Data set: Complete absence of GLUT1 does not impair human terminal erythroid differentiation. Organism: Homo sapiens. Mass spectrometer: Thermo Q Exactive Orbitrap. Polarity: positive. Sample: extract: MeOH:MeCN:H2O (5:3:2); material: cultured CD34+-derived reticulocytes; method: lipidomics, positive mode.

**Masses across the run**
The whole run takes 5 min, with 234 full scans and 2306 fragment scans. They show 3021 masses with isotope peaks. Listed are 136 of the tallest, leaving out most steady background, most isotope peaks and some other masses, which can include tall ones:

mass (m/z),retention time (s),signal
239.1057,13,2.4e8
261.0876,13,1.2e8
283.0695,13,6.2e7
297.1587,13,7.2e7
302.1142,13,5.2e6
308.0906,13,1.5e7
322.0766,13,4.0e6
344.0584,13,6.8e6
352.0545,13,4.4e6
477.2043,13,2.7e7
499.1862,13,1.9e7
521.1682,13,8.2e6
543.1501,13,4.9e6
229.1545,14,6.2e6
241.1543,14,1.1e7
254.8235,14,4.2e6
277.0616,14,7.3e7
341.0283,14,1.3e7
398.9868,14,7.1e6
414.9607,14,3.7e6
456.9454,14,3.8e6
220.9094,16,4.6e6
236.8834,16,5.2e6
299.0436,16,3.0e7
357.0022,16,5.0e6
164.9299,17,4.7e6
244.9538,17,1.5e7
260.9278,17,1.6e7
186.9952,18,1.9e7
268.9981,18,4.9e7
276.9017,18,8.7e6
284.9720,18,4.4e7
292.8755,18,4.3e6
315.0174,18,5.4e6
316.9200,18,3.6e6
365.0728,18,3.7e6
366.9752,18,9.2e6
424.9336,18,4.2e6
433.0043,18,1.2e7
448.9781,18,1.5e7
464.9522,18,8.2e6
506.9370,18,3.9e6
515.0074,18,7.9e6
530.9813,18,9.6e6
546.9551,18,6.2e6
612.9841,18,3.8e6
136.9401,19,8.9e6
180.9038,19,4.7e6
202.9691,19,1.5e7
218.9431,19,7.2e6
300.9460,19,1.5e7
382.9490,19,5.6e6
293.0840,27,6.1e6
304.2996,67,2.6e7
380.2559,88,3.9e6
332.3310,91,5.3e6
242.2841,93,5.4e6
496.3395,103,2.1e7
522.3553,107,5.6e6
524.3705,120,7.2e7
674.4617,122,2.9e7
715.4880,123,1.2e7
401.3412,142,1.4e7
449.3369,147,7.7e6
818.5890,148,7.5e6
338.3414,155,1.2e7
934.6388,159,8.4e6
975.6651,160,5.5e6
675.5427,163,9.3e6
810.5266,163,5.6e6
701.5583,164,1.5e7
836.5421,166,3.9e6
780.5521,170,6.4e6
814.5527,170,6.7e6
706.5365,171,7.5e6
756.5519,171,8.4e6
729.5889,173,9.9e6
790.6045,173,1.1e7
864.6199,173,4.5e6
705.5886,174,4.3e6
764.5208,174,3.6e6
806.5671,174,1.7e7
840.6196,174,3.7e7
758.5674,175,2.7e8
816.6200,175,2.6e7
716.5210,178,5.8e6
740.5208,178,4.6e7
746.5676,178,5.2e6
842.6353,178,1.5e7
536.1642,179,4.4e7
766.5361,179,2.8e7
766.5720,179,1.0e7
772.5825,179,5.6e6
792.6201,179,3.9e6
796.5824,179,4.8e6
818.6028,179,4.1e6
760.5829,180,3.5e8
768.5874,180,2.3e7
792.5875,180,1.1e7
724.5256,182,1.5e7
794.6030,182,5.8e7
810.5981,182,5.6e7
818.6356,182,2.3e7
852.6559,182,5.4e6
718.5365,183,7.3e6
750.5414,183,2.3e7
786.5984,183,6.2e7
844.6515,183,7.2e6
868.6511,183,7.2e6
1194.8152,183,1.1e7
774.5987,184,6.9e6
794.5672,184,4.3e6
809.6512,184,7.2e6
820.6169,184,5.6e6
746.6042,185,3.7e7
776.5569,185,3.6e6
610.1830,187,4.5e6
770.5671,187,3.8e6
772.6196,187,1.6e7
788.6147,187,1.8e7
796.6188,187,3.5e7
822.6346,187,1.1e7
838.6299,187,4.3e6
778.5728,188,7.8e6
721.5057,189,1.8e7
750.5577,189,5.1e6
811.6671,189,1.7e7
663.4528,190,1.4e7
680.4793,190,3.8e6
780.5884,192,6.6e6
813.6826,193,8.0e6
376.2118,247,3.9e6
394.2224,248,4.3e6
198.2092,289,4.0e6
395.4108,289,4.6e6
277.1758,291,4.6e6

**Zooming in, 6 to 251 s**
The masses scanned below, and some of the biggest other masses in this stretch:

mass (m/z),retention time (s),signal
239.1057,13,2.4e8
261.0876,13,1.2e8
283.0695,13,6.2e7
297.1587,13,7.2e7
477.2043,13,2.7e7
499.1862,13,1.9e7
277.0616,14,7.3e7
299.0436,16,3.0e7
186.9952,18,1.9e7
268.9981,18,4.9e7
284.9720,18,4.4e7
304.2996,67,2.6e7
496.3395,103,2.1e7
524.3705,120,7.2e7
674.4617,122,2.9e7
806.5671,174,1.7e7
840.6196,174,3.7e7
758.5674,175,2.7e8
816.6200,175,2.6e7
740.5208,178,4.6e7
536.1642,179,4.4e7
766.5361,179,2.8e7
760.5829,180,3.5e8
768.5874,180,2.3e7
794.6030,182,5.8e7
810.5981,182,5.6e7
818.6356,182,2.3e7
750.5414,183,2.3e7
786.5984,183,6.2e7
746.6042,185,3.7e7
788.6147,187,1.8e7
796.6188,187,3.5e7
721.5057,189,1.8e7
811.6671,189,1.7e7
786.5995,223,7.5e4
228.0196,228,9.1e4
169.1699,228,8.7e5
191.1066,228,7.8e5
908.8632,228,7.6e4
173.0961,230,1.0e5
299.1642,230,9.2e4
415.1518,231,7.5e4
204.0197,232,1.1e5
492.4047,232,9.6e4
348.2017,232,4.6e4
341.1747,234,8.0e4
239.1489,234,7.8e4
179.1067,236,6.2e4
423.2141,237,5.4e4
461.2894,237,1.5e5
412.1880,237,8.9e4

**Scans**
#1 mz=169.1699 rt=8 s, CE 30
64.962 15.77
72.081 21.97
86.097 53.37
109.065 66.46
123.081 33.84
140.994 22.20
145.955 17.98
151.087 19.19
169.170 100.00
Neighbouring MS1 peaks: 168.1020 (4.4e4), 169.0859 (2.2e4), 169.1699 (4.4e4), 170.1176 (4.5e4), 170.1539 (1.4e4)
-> Best ion formula, uncertain: C10H21N2+. A better scan would help confirm this. The spectrum may be mixed.

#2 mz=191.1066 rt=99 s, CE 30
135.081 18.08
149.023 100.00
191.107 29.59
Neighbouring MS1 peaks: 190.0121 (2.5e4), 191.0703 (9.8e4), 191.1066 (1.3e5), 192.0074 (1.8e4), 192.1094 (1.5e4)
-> Ion formula C12H15O2+; adduct and structure open. This ion alone may not settle the call. Much of the strong signal is not assigned to this ion. The spectrum may be mixed.

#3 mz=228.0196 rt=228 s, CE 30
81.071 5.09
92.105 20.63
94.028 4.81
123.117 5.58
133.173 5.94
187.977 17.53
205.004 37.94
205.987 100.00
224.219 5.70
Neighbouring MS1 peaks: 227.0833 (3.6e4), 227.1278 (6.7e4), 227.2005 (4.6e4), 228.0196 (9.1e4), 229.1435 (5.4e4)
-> Reads as inorganic or metal-containing ion. Estimated probability 0.80. The spectrum may be mixed.

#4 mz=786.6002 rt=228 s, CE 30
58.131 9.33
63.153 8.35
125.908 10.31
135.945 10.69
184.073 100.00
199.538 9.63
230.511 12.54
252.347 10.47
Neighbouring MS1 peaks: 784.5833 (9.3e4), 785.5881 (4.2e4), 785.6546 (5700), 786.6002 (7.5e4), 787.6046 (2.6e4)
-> Ion formula C44H85NO8P+; adduct and structure open. Estimated probability 0.96.
Peak formulas, by exact mass:
- 184.073 C5H15NO4P+

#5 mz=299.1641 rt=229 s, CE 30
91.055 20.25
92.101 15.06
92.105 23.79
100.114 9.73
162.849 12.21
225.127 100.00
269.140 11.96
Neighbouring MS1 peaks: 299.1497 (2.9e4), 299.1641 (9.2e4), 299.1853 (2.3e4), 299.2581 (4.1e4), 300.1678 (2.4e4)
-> Best ion formula, uncertain: C19H23O3+. Estimated probability 0.73. The spectrum may be mixed.
Peak formulas, by exact mass:
- 225.127 C16H17O+
- 91.055 C7H7+

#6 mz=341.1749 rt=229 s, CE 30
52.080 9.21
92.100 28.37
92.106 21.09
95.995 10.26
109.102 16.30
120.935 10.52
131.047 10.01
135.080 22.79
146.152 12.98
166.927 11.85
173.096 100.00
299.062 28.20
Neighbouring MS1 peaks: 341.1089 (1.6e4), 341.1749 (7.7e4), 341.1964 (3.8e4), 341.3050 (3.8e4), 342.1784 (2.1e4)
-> Tentatively Bisphenol A diglycidyl ether, CC(C)(c1ccc(OCC2CO2)cc1)c1ccc(OCC2CO2)cc1 (C21H24O4, [M+H]+). A better scan would help confirm this. Estimated probability 0.64. The spectrum may be mixed.
Chance of each structure:
- 0.64 Bisphenol A diglycidyl ether, CC(C)(c1ccc(OCC2CO2)cc1)c1ccc(OCC2CO2)cc1 as [M+H]+
- 0.04 C#CCOc1ccc(C(C)(C)c2ccc(OCC(O)CO)cc2)cc1 as [M+H]+
- 0.03 Bisphenol A (2,3-dihydroxypropyl) glycidyl ether, CC(C)(c1ccc(OCC(O)CO)cc1)c1ccc(OCC2CO2)cc1 as [M+H-H2O]+
- 0.29 none of these
Peak formulas, by exact mass:
- 173.096 C12H13O+
- 135.080 C9H11O+
- 109.102 C8H13+

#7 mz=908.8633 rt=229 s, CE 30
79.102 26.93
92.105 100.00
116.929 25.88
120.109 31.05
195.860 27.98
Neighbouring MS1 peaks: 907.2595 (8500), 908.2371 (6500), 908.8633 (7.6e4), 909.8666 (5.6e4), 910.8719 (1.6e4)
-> Ion formula C57H114NO6+; adduct and structure open. Much of the strong signal is not assigned to this ion.

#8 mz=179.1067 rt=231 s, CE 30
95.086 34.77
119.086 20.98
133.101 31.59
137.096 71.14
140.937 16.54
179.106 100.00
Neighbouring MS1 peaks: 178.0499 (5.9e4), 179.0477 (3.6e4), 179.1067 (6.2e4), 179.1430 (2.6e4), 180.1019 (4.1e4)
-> Likely formula C11H14O2 ([M+H]+, ion C11H15O2+). Estimated probability 0.83. The spectrum may be mixed.
Chance of each structure for C11H14O2 [M+H]+:
- 0.07 2-Phenylpropyl Acetate, CC(=O)OCC(C)c1ccccc1
- 0.03 methyl 5,5-dimethylcyclohepta-1,3,6-triene-1-carboxylate, COC(=O)C1=CC=CC(C)(C)C=C1
- 0.90 none of these
Peak formulas, by exact mass:
- 179.106 C11H15O2+ (precursor)
- 137.096 C9H13O+
- 133.101 C10H13+
- 119.086 C9H11+
- 95.086 C7H11+

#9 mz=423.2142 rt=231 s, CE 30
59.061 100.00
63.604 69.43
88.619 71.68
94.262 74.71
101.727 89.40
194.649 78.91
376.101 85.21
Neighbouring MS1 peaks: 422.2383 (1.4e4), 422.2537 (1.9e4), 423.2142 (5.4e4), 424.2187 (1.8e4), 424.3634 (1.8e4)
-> Ion formula C24H32NaO5+; adduct and structure open. This ion alone may not settle the call. Much of the strong signal is not assigned to this ion. The spectrum may be mixed.

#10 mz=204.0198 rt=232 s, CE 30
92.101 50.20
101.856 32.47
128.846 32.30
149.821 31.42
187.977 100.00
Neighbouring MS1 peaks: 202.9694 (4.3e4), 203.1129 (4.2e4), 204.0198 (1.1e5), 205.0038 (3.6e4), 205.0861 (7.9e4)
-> Reads as inorganic or metal-containing ion. Estimated probability 0.65.

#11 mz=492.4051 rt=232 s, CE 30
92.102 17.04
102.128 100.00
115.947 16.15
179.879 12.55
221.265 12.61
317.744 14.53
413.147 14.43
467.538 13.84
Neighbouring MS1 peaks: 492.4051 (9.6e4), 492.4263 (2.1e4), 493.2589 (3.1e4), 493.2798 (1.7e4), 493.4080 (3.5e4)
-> Best ion formula, uncertain: C30H54NO4+. Much of the strong signal is not assigned to this ion.

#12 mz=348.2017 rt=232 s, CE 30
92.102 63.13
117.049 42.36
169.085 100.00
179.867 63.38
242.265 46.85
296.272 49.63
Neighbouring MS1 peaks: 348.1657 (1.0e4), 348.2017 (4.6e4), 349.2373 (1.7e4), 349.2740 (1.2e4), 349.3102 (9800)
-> Best ion formula, uncertain: C16H30NO7+. A better scan would help confirm this. Much of the strong signal is not assigned to this ion.

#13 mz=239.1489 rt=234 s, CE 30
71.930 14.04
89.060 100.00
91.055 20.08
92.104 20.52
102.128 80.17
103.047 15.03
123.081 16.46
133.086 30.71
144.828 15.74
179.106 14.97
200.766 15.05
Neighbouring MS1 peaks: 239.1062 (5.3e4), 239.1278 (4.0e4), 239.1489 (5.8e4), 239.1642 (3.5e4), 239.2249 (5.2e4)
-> Tentatively pentaethylene glycol, OCCOCCOCCOCCOCCO (C10H22O6, [M+H]+). The spectrum may be mixed.

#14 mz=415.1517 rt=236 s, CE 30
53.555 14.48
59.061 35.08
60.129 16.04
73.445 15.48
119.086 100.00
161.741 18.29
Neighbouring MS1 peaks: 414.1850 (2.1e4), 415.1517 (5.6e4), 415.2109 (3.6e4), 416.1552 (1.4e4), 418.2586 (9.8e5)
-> Likely Bisphenol A bis(2,3-dihydroxypropyl) ether, CC(C)(c1ccc(OCC(O)CO)cc1)c1ccc(OCC(O)CO)cc1 (C21H28O6, [M+K]+). This ion alone may not settle the call. Estimated probability 0.86. The spectrum may be mixed.
Peak formulas, by exact mass:
- 119.086 C9H11+

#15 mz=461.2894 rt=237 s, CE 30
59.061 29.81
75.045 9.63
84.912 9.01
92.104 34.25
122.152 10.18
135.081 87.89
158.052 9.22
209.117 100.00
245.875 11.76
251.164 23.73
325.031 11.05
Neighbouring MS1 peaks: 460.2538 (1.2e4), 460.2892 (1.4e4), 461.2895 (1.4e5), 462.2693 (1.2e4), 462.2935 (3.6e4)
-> Best ion formula, uncertain: C27H41O6+. This ion alone may not settle the call. Estimated probability 0.76.
Peak formulas, by exact mass:
- 209.117 C12H17O3+
- 135.081 C9H11O+
- 75.045 C3H7O2+

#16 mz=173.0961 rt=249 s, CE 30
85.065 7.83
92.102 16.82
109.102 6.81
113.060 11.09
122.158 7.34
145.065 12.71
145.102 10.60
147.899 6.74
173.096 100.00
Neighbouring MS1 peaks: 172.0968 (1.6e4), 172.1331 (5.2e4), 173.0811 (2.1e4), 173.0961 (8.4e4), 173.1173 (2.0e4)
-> Best ion formula, uncertain: C12H13O+. Possibly formed in the source. The spectrum may be mixed.

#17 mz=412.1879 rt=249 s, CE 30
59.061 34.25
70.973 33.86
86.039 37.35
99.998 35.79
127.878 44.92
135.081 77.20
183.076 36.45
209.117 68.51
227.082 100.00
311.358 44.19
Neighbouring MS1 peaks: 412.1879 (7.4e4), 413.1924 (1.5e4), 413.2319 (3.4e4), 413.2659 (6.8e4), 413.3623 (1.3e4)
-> Best ion formula, uncertain: C21H31ClNO5+. Much of the strong signal is not assigned to this ion.

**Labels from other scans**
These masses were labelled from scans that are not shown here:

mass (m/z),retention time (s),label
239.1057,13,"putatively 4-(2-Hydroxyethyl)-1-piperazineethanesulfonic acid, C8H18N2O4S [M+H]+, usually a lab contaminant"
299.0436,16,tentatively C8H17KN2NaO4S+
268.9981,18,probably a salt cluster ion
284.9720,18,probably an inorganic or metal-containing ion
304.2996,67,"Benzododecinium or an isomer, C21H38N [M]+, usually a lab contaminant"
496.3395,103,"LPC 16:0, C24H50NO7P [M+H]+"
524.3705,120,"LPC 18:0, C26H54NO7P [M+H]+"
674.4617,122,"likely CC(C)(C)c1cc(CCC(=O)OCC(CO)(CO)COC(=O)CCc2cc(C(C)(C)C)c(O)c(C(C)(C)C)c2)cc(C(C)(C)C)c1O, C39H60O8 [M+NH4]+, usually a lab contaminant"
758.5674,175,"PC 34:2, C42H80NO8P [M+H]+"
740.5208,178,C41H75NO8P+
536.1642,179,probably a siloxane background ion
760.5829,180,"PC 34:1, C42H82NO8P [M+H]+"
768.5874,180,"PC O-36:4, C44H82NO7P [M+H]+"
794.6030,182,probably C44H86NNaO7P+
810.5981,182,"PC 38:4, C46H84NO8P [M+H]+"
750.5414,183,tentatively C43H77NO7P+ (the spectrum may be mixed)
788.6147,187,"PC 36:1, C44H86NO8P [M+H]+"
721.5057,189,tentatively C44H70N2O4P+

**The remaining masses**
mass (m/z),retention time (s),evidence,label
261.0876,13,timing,"probably [M+Na]+ of the molecule that gives 239.1057 (C8H18N2O4S), usually a lab contaminant"
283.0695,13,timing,"probably [M+2Na-H]+ of the molecule that gives 239.1057 (C8H18N2O4S), usually a lab contaminant"
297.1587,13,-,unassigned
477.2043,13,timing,"probably [2M+H]+ of the molecule that gives 239.1057 (C8H18N2O4S), usually a lab contaminant"
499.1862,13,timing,"probably [2M+Na]+ of the molecule that gives 239.1057 (C8H18N2O4S), usually a lab contaminant"
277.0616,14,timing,"probably [M+K]+ of the molecule that gives 239.1057 (C8H18N2O4S), usually a lab contaminant"
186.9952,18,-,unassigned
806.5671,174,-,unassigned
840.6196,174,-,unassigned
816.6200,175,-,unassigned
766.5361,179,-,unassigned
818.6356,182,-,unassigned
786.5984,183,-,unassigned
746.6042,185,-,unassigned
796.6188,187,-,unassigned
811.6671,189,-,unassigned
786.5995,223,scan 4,C44H85NO8P+
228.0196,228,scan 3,probably an inorganic or metal-containing ion
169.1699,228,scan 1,tentatively C10H21N2+ (the spectrum may be mixed)
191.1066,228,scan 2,probably C12H15O2+ (the spectrum may be mixed)
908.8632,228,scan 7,probably C57H114NO6+ (the spectrum may be mixed)
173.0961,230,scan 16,tentatively C12H13O+ (the spectrum may be mixed)
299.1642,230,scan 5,tentatively C19H23O3+ (the spectrum may be mixed)
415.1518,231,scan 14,"likely Bisphenol A bis(2,3-dihydroxypropyl) ether, C21H28O6 [M+K]+ (the spectrum may be mixed), usually a lab contaminant"
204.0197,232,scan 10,probably an inorganic or metal-containing ion
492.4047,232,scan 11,tentatively C30H54NO4+ (the spectrum may be mixed)
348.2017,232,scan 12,tentatively C16H30NO7+ (the spectrum may be mixed)
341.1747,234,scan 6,"tentatively Bisphenol A diglycidyl ether, C21H24O4 [M+H]+ (the spectrum may be mixed), usually a lab contaminant"
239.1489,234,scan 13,"tentatively pentaethylene glycol, C10H22O6 [M+H]+ (the spectrum may be mixed), usually a lab contaminant"
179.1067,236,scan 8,probably C11H14O2 [M+H]+ (the spectrum may be mixed)
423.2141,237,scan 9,probably C24H32NaO5+ (the spectrum may be mixed)
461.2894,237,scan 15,tentatively C27H41O6+
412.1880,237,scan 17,tentatively C21H31ClNO5+ (the spectrum may be mixed)

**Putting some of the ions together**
- At 13 s, 6 masses probably come from one molecule, putatively 4-(2-Hydroxyethyl)-1-piperazineethanesulfonic acid (C8H18N2O4S), usually a lab contaminant: 239.1057 [M+H]+, 261.0876 [M+Na]+, 277.0616 [M+K]+, 283.0695 [M+2Na-H]+, 477.2043 [2M+H]+ and 499.1862 [2M+Na]+.